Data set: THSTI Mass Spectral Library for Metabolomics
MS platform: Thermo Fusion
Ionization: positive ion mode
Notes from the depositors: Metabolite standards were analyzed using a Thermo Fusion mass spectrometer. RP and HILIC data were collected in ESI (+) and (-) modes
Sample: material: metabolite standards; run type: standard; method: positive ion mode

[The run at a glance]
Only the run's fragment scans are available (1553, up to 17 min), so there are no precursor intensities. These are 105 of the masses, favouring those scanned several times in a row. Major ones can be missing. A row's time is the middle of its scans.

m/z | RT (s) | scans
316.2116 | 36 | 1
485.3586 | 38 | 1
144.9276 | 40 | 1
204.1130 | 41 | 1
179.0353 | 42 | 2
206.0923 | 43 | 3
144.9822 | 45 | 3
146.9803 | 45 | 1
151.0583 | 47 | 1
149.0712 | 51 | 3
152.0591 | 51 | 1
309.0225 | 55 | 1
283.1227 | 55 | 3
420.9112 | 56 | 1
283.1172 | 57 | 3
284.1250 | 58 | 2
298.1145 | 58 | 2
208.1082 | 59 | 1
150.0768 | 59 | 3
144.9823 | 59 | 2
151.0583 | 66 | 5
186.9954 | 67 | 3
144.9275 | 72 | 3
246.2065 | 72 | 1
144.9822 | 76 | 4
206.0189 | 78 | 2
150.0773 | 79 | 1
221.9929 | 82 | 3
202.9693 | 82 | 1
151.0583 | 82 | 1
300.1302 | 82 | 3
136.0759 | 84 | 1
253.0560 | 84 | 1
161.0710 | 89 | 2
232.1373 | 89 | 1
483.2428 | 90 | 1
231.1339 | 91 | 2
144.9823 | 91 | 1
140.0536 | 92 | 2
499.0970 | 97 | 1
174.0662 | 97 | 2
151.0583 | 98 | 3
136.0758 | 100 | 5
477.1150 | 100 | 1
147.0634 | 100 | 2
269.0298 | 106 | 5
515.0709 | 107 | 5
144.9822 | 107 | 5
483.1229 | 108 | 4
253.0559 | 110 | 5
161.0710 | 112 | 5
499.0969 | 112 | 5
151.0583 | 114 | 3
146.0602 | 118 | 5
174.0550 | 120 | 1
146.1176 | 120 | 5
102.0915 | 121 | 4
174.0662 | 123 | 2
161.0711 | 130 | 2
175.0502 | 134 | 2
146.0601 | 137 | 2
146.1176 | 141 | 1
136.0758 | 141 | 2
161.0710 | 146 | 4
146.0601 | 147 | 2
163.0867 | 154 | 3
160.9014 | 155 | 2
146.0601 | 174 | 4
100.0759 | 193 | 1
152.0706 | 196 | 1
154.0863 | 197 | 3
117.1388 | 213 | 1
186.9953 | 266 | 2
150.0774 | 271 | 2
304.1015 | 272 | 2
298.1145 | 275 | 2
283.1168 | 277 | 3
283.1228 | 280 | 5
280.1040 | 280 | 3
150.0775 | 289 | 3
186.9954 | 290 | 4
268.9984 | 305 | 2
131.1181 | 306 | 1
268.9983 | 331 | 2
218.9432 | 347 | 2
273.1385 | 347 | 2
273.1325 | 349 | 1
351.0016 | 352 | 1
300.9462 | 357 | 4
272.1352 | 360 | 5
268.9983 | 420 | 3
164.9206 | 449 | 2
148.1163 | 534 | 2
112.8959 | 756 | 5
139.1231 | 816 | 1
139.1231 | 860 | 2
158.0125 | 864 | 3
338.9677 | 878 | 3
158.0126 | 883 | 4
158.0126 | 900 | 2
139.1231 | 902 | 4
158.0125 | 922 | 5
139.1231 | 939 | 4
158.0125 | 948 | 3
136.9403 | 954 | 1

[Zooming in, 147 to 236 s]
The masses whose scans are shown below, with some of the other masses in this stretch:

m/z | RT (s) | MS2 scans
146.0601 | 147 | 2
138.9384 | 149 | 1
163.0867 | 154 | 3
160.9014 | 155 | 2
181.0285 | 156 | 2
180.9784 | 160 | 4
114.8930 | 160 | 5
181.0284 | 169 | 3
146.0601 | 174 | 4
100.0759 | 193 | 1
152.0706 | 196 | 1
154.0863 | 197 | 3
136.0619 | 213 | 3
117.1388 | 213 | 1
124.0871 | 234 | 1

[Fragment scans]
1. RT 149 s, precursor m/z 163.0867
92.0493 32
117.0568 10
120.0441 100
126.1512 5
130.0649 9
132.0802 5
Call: Ion C9H11N2O+, likely [M+H]+ of C9H10N2O; structure open. (p = 0.73).
Assigned peaks: 92.0493 C6H6N+ (C3H5NO lost); 120.0441 C7H6NO+ (C2H5N lost)

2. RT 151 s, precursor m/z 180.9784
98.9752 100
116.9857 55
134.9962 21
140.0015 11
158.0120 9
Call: Likely inorganic or metal-containing ion. (p = 0.80)

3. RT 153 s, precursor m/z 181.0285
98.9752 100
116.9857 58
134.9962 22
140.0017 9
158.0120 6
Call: Reads as calcium adduct ion (CaC6H9N2O2+). (p = 0.89)

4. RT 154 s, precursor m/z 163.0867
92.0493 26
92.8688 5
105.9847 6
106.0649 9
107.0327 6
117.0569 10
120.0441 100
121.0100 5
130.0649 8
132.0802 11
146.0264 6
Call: Ion C9H11N2O+, likely [M+H]+ of C9H10N2O; structure open. (p = 0.72).
Assigned peaks: 92.0493 C6H6N+ (C3H5NO lost); 106.0649 C7H8N+ (C2H3NO lost); 120.0441 C7H6NO+ (C2H5N lost)

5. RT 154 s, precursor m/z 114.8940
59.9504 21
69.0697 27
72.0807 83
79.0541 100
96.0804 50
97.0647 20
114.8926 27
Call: No confident formula. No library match.

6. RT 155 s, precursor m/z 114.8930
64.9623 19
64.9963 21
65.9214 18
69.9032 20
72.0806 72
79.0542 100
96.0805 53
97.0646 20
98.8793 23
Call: No confident formula. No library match.

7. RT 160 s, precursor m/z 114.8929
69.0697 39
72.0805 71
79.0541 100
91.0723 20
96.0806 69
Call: No confident formula. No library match.

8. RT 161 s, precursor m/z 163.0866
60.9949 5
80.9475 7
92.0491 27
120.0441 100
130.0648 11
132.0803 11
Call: Ion C9H11N2O+, likely [M+H]+ of C9H10N2O; structure open. (p = 0.73).
Assigned peaks: 92.0491 C6H6N+ (C3H5NO lost); 120.0441 C7H6NO+ (C2H5N lost)

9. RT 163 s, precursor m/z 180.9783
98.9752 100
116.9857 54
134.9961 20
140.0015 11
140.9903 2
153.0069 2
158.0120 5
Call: Likely inorganic or metal-containing ion. (p = 0.80)

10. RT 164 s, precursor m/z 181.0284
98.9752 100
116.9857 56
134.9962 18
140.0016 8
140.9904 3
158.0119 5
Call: Reads as calcium adduct ion (CaC6H9N2O2+). (p = 0.89)

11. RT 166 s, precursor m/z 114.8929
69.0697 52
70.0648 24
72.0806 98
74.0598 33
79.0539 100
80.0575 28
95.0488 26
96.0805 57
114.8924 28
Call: No confident formula. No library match.

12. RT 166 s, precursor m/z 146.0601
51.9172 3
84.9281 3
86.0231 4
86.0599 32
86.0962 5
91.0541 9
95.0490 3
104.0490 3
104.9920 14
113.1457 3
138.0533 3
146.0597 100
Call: The ion is C9H8NO+. A better scan would help confirm this.

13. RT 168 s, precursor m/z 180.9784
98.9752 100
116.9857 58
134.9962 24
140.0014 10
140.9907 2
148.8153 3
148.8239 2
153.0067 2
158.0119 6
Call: Likely inorganic or metal-containing ion. (p = 0.80)

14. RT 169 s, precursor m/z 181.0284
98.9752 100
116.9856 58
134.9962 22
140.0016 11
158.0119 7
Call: Reads as calcium adduct ion (CaC6H9N2O2+). (p = 0.89)

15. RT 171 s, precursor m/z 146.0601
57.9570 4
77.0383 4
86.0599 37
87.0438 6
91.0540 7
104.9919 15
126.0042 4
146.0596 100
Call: The ion is C9H8NO+. Possibly formed in the source.

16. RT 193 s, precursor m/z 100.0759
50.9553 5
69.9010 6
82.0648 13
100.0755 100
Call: The ion is C5H10NO+. (p = 0.99).
Possible structures for C5H9NO [M+H]+ (probability): 2,3-dihydro-1H-pyrrol-5-ylmethanol, OCC1=CCCN1, p=10%; something else, p=90%
Assigned peaks: 82.0648 C5H8N+ (H2O lost); 100.0755 C5H10NO+ precursor

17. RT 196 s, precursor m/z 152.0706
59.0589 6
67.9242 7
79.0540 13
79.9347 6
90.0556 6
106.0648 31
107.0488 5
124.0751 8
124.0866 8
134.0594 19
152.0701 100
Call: Ion C8H10NO2+, likely [M+H]+ of C8H9NO2; structure open. (p = 0.97).
Possible structures for C8H9NO2 [M+H]+ (probability): 2-Amino-3-methylbenzoic acid, Cc1cccc(C(=O)O)c1N, p=32%; Indoline-5,6-diol, Oc1cc2c(cc1O)NCC2, p=4%; N-Methylanthranilic Acid, CNc1ccccc1C(=O)O, p=4%; something else, p=60%
Assigned peaks: 79.0540 C6H7+ (C2H3NO2 lost); 106.0648 C7H8N+ (CH2O2 lost); 107.0488 C7H7O+ (CH3NO lost); 124.0751 C7H10NO+ (CO lost); 134.0594 C8H8NO+ (H2O lost); 152.0701 C8H10NO2+ precursor

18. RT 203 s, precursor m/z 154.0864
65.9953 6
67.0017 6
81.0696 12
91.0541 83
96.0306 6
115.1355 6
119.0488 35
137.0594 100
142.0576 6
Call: The ion is C8H12NO2+. (p = 1.00). Class: Phenols.
Assigned peaks: 81.0696 C6H9+ (C2H3NO2 lost); 91.0541 C7H7+ (CH5NO2 lost); 119.0488 C8H7O+ (H2O + NH3 lost); 137.0594 C8H9O2+ (NH3 lost)

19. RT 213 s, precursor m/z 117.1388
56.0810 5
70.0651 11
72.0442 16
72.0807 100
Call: [M+H]+ of C6H16N2, probably Tetramethylethylenediamine, CN(C)CCN(C)C. (p = 0.79).
Possible structures for C6H16N2 [M+H]+ (probability): Tetramethylethylenediamine, CN(C)CCN(C)C, p=79%; N,N'-Diethylethylenediamine, CCNCCNCC, p=4%; something else, p=17%
Assigned peaks: 72.0807 C4H10N+ (C2H7N lost)

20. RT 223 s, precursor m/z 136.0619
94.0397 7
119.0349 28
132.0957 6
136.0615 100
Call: The ion is C5H6N5+. (p = 1.00).
Assigned peaks: 94.0397 C4H4N3+ (CH2N2 lost); 119.0349 C5H3N4+ (NH3 lost); 136.0615 C5H6N5+ precursor

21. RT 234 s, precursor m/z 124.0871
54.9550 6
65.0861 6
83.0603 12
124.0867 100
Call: The ion is C6H10N3+.

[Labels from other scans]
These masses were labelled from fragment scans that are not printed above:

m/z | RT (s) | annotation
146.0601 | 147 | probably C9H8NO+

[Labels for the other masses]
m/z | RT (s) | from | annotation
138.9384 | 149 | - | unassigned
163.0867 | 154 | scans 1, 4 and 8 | probably C9H10N2O [M+H]+
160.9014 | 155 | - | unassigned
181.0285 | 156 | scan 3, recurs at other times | probably a calcium adduct ion (perhaps background, or a peak's tail)
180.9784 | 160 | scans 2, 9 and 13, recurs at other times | probably an inorganic or metal-containing ion (perhaps background, or a peak's tail)
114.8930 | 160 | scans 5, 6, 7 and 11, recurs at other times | unassigned (perhaps background, or a peak's tail)
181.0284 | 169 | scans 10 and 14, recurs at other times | probably a calcium adduct ion (perhaps background, or a peak's tail)
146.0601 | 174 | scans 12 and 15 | probably C9H8NO+
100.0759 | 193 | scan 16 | C5H10NO+
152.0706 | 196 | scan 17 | probably C8H9NO2 [M+H]+
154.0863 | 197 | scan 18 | C8H12NO2+
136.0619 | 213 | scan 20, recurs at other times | C5H6N5+ (perhaps background, or a peak's tail)
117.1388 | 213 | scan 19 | likely Tetramethylethylenediamine, C6H16N2 [M+H]+, usually a lab contaminant
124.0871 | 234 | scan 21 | probably C6H10N3+